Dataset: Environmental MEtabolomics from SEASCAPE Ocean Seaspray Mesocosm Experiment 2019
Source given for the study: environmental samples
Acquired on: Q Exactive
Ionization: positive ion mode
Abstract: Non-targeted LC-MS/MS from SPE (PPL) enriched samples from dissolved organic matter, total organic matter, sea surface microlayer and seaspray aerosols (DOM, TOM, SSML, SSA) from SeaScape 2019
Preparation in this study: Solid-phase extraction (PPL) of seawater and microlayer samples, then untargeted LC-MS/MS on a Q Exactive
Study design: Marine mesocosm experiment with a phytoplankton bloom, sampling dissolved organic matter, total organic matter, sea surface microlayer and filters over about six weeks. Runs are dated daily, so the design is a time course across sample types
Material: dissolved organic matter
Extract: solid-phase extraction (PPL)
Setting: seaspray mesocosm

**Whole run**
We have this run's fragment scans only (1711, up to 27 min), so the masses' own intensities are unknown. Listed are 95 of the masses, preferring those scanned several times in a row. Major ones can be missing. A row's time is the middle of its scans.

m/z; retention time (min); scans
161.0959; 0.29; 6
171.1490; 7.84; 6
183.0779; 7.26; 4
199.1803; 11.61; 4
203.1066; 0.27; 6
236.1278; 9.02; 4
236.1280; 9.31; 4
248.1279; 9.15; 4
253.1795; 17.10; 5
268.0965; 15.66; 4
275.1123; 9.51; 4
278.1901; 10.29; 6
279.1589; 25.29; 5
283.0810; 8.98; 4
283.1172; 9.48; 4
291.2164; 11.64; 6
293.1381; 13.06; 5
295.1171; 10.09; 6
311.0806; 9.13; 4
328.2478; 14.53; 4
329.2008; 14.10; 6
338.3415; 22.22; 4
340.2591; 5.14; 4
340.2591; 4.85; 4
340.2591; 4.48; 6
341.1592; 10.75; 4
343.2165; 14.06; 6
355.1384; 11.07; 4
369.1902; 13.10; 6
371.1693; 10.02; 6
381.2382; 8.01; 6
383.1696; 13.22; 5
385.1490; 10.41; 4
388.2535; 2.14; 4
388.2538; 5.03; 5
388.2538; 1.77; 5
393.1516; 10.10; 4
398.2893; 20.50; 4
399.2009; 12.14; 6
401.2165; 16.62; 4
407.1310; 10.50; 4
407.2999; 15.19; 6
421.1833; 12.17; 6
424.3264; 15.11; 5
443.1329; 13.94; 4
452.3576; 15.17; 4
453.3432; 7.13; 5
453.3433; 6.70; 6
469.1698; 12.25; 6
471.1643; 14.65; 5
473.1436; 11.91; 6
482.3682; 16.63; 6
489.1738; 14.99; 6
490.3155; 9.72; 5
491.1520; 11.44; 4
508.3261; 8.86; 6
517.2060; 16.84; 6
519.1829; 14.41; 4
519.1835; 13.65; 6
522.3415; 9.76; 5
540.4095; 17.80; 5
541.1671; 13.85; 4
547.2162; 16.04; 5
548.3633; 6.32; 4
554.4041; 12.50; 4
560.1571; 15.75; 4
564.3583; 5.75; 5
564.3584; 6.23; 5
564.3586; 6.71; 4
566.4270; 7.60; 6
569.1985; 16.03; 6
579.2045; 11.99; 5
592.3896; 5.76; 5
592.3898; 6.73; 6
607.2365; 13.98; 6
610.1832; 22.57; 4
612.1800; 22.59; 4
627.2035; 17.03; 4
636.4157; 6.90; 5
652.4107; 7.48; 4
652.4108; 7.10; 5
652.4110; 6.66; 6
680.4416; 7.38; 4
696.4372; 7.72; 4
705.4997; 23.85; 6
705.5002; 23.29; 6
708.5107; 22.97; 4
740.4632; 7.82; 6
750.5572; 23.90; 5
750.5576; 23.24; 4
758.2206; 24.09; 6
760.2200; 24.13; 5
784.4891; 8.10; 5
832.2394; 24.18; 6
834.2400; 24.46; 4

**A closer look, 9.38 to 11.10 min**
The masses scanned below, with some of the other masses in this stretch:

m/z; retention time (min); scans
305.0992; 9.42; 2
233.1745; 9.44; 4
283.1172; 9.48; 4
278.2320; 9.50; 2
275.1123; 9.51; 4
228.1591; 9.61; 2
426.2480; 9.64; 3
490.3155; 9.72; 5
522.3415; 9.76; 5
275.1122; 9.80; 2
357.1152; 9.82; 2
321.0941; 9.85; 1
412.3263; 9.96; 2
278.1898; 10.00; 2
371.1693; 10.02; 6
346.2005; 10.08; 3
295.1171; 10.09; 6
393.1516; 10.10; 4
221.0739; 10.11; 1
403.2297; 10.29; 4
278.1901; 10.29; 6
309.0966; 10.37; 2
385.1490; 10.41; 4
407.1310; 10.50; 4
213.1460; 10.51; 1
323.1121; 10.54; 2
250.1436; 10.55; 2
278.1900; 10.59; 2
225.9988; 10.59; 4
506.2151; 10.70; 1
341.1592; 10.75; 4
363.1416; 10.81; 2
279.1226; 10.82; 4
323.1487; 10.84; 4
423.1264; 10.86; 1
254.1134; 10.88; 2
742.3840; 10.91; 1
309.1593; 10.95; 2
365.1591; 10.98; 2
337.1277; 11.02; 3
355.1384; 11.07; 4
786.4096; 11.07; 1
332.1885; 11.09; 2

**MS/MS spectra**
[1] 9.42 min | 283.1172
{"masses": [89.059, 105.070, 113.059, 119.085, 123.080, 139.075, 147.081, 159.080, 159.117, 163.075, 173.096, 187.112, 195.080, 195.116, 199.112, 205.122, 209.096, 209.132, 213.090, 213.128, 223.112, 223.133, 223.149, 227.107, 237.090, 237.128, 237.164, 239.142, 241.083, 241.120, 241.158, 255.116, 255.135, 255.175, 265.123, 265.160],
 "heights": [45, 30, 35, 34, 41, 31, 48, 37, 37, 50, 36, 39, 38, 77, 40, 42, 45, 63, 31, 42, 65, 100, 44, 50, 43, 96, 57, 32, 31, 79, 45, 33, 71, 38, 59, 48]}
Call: Best ion formula, uncertain: C14H19O6+. This scan alone may not settle the call.

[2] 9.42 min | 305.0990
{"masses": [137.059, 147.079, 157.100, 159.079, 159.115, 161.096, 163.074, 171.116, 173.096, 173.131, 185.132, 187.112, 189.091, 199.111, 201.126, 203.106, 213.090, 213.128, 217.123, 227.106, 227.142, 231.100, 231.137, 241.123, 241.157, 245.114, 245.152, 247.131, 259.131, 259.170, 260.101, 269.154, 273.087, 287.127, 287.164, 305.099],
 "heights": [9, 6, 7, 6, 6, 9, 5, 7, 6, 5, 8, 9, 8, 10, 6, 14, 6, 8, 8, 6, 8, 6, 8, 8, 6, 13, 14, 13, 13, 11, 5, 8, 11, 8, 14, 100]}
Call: Best ion formula, uncertain: C14H18NaO6+. This scan alone may not settle the call.

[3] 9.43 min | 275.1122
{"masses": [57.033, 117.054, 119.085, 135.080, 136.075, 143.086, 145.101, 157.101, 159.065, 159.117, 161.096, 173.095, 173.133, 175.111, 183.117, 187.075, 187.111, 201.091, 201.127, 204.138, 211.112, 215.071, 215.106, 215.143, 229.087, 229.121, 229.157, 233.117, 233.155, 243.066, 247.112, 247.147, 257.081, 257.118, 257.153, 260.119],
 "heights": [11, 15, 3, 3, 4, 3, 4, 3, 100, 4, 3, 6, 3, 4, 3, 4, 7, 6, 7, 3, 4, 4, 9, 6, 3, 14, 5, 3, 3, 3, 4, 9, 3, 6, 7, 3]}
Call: Best ion formula, uncertain: C12H19O7+. Estimated probability 0.57.
Peak assignments:
m/z 159.065 C7H11O4+
m/z 145.101 C11H13+
m/z 117.054 C5H9O3+
m/z 57.033 C3H5O+
Chance of each structure for C12H18O7 [M+H]+:
2,3-diacetyloxypropyl 4-oxopentanoate, CC(=O)CCC(=O)OCC(COC(C)=O)OC(C)=O 0.09
CC(=O)CCC(=O)OC(COC(C)=O)COC(C)=O (in silico) 0.08
something else 0.83

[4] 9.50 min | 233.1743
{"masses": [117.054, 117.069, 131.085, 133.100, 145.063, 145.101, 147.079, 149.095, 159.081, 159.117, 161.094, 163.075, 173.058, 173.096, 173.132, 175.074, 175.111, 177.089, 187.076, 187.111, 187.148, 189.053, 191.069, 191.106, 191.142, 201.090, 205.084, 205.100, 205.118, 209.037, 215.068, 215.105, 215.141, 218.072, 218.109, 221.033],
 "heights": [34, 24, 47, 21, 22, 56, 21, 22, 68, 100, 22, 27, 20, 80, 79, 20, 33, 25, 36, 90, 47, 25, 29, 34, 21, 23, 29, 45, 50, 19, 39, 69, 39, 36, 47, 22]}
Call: Fragments with one fitting formula: 117.054 C5H9O3+. No confident formula. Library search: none.

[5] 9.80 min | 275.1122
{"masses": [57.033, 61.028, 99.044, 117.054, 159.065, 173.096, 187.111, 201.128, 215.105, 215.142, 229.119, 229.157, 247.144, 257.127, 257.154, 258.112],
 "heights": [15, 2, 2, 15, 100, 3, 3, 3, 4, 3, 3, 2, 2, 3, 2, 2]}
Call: Best ion formula, uncertain: C12H19O7+. Estimated probability 0.57.
Peak assignments:
m/z 159.065 C7H11O4+
m/z 117.054 C5H9O3+
m/z 57.033 C3H5O+
Chance of each structure for C12H18O7 [M+H]+:
2,3-diacetyloxypropyl 4-oxopentanoate, CC(=O)CCC(=O)OCC(COC(C)=O)OC(C)=O 0.09
CC(=O)CCC(=O)OC(COC(C)=O)COC(C)=O (in silico) 0.08
something else 0.83

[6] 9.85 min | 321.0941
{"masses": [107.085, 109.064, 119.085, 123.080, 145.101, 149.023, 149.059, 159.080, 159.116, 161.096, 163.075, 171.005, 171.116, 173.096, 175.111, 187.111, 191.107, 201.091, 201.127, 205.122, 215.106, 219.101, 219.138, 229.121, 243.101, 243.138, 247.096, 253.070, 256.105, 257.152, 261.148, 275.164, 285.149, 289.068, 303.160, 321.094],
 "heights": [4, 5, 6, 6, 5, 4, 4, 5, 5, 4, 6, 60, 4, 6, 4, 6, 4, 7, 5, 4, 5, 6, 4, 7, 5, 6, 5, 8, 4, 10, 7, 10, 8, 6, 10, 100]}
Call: Best ion formula, uncertain: C14H18NaO7+. This ion alone may not settle the call. Estimated probability 0.59.
Peak assignments:
m/z 321.094 C14H18NaO7+ precursor
m/z 289.068 C13H14NaO6+ (loss of CH4O)
m/z 253.070 C12H13O6+ (loss of C2H5NaO)
m/z 247.096 C14H15O4+
m/z 219.101 C13H15O3+
m/z 201.091 C13H13O2+
m/z 191.107 C12H15O2+
m/z 175.111 C12H15O+
m/z 173.096 C12H13O+
m/z 163.075 C10H11O2+
m/z 161.096 C11H13O+
m/z 159.116 C12H15+
m/z 159.080 C11H11O+
m/z 149.059 C9H9O2+
m/z 149.023 C8H5O3+
m/z 145.101 C11H13+
m/z 123.080 C8H11O+
m/z 119.085 C9H11+
m/z 109.064 C7H9O+
m/z 107.085 C8H11+

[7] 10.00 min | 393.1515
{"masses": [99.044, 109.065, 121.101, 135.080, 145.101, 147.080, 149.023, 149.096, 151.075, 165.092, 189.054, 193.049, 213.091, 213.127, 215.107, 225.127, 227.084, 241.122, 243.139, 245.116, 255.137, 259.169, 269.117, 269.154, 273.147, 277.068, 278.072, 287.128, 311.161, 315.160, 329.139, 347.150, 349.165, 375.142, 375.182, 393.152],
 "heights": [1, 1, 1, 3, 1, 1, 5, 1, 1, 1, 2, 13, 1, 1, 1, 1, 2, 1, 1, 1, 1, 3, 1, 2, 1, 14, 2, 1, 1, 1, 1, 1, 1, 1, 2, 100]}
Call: Ion C18H26NaO8+, likely [M+Na]+ of C18H26O8; structure open. Estimated probability 0.88. Likely class: Benzene and substituted derivatives. This scan alone may not settle the call.
Peak assignments:
m/z 393.152 C18H26NaO8+ precursor
m/z 287.128 C17H19O4+
m/z 277.068 C12H14NaO6+
m/z 273.147 C17H21O3+
m/z 269.117 C17H17O3+
m/z 255.137 C17H19O2+
m/z 241.122 C16H17O2+
m/z 225.127 C16H17O+
m/z 215.107 C14H15O2+
m/z 213.127 C15H17O+
m/z 213.091 C14H13O2+
m/z 193.049 C10H9O4+
m/z 189.054 C11H9O3+
m/z 151.075 C9H11O2+
m/z 149.096 C10H13O+
m/z 149.023 C8H5O3+
m/z 147.080 C10H11O+
m/z 145.101 C11H13+
m/z 135.080 C9H11O+
m/z 121.101 C9H13+
m/z 109.065 C7H9O+
m/z 99.044 C5H7O2+

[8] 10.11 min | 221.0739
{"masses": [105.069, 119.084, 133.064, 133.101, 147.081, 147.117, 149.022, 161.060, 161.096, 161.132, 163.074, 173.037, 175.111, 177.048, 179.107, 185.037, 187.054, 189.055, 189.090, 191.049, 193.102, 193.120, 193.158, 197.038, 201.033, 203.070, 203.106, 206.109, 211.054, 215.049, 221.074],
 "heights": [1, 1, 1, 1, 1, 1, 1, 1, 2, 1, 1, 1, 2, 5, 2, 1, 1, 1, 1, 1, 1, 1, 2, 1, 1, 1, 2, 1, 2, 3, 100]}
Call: No confident formula. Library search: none.

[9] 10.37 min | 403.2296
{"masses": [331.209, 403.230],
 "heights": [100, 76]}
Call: Best ion formula, uncertain: C18H36NaO8+. Estimated probability 0.83.
Peak assignments:
m/z 403.230 C18H36NaO8+ precursor
m/z 331.209 C15H32NaO6+ (loss of C3H4O2)

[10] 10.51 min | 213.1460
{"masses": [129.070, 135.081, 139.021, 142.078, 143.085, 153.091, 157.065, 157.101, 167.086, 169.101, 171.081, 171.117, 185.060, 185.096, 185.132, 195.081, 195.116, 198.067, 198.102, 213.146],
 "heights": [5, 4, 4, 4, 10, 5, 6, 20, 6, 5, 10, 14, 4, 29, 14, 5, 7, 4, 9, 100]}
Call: Fragments with one fitting formula: 153.091 C9H13O2+. No confident formula. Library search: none.

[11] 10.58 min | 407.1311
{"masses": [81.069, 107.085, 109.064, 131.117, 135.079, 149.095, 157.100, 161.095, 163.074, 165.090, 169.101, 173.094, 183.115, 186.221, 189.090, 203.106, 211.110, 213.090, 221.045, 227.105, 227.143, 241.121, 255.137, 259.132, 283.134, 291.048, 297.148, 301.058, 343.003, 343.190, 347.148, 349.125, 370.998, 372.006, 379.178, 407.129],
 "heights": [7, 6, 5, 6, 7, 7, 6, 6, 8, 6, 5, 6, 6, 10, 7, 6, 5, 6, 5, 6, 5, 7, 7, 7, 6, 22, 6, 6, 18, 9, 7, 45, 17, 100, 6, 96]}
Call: Best ion formula, uncertain: C18H24NaO9+. This scan alone may not settle the call.

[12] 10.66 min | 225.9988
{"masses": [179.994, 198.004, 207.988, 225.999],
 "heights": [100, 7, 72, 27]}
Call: [M+H]+ of C9H7NO2S2, probably 2-(1,3-benzothiazol-2-ylsulfanyl)acetic acid, O=C(O)CSc1nc2ccccc2s1. Estimated probability 0.79. Likely class: Benzothiazoles.
Peak assignments:
m/z 225.999 C9H8NO2S2+ precursor
m/z 207.988 C9H6NOS2+ (loss of H2O)
m/z 198.004 C8H8NOS2+ (loss of CO)
m/z 179.994 C8H6NS2+ (loss of CH2O2)
Chance of each structure for C9H7NO2S2 [M+H]+:
2-(1,3-benzothiazol-2-ylsulfanyl)acetic acid, O=C(O)CSc1nc2ccccc2s1 0.79
something else 0.21

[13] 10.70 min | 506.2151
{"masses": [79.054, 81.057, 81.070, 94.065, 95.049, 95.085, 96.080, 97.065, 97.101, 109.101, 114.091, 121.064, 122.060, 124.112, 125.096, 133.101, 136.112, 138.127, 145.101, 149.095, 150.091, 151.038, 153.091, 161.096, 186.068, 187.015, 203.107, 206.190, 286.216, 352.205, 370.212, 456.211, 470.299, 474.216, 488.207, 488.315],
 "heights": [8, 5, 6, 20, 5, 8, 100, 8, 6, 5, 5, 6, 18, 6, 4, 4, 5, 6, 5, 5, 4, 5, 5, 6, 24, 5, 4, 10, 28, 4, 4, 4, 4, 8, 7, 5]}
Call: Fragments with one fitting formula: 138.127 C9H16N+, 136.112 C9H14N+, 124.112 C8H14N+, 122.060 C7H8NO+, 121.064 C8H9O+, 114.091 C6H12NO+, 97.101 C7H13+, 97.065 C6H9O+, 96.080 C6H10N+, 95.085 C7H11+, 94.065 C6H8N+, 81.070 C6H9+, 79.054 C6H7+. Formula candidates: C29H32NO7+ 0.49; C22H37NO10P+ 0.48. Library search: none.

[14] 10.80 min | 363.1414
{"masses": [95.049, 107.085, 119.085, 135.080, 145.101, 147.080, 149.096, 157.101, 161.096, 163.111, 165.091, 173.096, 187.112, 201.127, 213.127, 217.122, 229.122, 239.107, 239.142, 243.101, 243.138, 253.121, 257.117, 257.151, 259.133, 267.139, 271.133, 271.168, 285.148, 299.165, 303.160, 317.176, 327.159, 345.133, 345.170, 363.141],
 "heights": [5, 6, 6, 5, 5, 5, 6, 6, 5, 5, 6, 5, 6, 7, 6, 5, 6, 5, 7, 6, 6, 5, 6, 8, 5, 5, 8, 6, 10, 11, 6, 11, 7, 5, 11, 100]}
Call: Best ion formula, uncertain: C17H24NaO7+. This scan alone may not settle the call. Estimated probability 0.66.
Peak assignments:
m/z 363.141 C17H24NaO7+ precursor
m/z 271.133 C17H19O3+
m/z 257.151 C15H22NaO2+
m/z 257.117 C16H17O3+
m/z 243.101 C15H15O3+
m/z 229.122 C15H17O2+
m/z 217.122 C14H17O2+
m/z 213.127 C15H17O+
m/z 201.127 C14H17O+
m/z 187.112 C13H15O+
m/z 173.096 C12H13O+
m/z 165.091 C10H13O2+
m/z 163.111 C11H15O+
m/z 161.096 C11H13O+
m/z 157.101 C12H13+
m/z 149.096 C10H13O+
m/z 147.080 C10H11O+
m/z 145.101 C11H13+
m/z 135.080 C9H11O+
m/z 119.085 C9H11+
m/z 107.085 C8H11+
m/z 95.049 C6H7O+

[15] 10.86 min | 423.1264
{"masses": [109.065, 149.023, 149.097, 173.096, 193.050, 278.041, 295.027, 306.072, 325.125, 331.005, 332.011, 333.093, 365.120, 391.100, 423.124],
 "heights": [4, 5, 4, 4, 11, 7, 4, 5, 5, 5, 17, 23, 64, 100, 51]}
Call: Ion C18H24NaO10+, likely [M+Na]+ of C18H24O10; structure open. Estimated probability 0.86.
Peak assignments:
m/z 423.124 C18H24NaO10+ precursor
m/z 391.100 C17H20NaO9+ (loss of CH4O)
m/z 365.120 C16H22NaO8+ (loss of C2H2O2)
m/z 333.093 C15H18NaO7+ (loss of C3H6O3)
m/z 325.125 C14H22NaO7+ (loss of C4H2O3)
m/z 193.050 C10H9O4+
m/z 173.096 C12H13O+
m/z 149.097 C10H13O+
m/z 149.023 C8H5O3+
m/z 109.065 C7H9O+

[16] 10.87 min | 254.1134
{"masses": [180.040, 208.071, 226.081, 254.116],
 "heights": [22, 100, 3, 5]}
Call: Ion C11H16N3O4+, likely [M+H]+ of C11H15N3O4; structure open. Estimated probability 0.75.
Peak assignments:
m/z 208.071 C9H10N3O3+ (loss of C2H6O)
m/z 180.040 C7H6N3O3+ (loss of C4H10O)
Chance of each structure for C11H15N3O4 [M+H]+:
diethyl 2-[(1H-pyrazol-5-ylamino)methylidene]propanedioate, CCOC(=O)C(=CNc1ccn[nH]1)C(=O)OCC 0.06
diethyl 2,6-diaminopyridine-3,5-dicarboxylate, CCOC(=O)c1cc(C(=O)OCC)c(N)nc1N 0.05
something else 0.89

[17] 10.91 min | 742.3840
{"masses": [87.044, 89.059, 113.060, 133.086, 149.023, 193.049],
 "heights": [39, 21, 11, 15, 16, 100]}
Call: Ion C33H60NO17+, likely [M+NH4]+ of C33H56O17; structure open. Estimated probability 0.83.
Peak assignments:
m/z 193.049 C10H9O4+
m/z 149.023 C8H5O3+
m/z 133.086 C6H13O3+
m/z 113.060 C6H9O2+
m/z 89.059 C4H9O2+
m/z 87.044 C4H7O2+

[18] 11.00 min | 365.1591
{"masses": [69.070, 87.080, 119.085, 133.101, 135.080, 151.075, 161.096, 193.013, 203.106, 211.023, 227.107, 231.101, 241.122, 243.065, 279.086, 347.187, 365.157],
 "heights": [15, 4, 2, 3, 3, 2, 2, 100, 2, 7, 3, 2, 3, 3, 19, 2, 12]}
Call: Best ion formula, uncertain: C19H25O7+. Estimated probability 0.83.
Peak assignments:
m/z 365.157 C19H25O7+ precursor
m/z 279.086 C14H15O6+ (loss of C5H10O)
m/z 211.023 C9H7O6+
m/z 193.013 C9H5O5+
m/z 69.070 C5H9+

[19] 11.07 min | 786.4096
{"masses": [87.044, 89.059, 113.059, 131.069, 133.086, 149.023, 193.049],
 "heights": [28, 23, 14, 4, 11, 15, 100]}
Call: Best ion formula, uncertain: C35H64NO18+. Estimated probability 0.53.
Peak assignments:
m/z 193.049 C10H9O4+
m/z 149.023 C8H5O3+
m/z 133.086 C6H13O3+
m/z 113.059 C6H9O2+
m/z 89.059 C4H9O2+
m/z 87.044 C4H7O2+

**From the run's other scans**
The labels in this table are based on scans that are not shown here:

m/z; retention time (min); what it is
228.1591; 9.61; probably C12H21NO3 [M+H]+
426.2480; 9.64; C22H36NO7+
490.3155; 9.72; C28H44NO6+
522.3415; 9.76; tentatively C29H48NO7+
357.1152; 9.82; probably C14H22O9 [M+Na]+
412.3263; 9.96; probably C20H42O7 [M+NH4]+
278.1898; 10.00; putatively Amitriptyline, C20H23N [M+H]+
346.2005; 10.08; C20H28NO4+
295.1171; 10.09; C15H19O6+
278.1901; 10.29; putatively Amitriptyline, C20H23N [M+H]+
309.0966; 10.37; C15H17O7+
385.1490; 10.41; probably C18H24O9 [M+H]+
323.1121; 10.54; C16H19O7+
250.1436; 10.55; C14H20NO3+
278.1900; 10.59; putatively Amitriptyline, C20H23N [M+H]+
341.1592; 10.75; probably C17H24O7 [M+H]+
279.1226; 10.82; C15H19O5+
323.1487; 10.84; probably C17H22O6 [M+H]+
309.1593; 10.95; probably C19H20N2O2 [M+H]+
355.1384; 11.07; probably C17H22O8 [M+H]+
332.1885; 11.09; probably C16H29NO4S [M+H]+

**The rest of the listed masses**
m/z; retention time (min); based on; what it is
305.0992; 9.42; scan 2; tentatively C14H18NaO6+
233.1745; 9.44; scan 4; no label
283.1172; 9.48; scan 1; tentatively C14H19O6+
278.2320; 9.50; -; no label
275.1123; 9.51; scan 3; tentatively C12H19O7+
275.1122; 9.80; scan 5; tentatively C12H19O7+
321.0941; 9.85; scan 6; tentatively C14H18NaO7+
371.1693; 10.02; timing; probably [M+H]+ of the molecule that gives 393.1516 (C18H26O8)
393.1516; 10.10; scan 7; probably C18H26O8 [M+Na]+
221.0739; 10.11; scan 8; no label
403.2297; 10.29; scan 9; tentatively C18H36NaO8+
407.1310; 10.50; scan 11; tentatively C18H24NaO9+
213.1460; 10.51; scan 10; no label
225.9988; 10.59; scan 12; likely 2-(1,3-benzothiazol-2-ylsulfanyl)acetic acid, C9H7NO2S2 [M+H]+, usually a lab contaminant
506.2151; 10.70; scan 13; no label
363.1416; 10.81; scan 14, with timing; probably [M+Na]+ of the molecule that gives 341.1592 (C17H24O7)
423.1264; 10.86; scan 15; probably C18H24O10 [M+Na]+
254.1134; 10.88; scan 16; probably C11H15N3O4 [M+H]+
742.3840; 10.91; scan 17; probably C33H56O17 [M+NH4]+
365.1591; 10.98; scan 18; tentatively C19H25O7+
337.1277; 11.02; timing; probably [M+H-H2O]+ of the molecule that gives 355.1384 (C17H22O8)
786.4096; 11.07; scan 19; tentatively C35H64NO18+

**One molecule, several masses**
- At 10.10 min, 2 masses probably come from one molecule, C18H26O8: 393.1516 [M+Na]+ and 371.1693 [M+H]+.
- At 10.75 min, 2 masses probably come from one molecule, C17H24O7: 341.1592 [M+H]+ and 363.1416 [M+Na]+.
- At 11.07 min, 2 masses probably come from one molecule, C17H22O8: 355.1384 [M+H]+ and 337.1277 [M+H-H2O]+.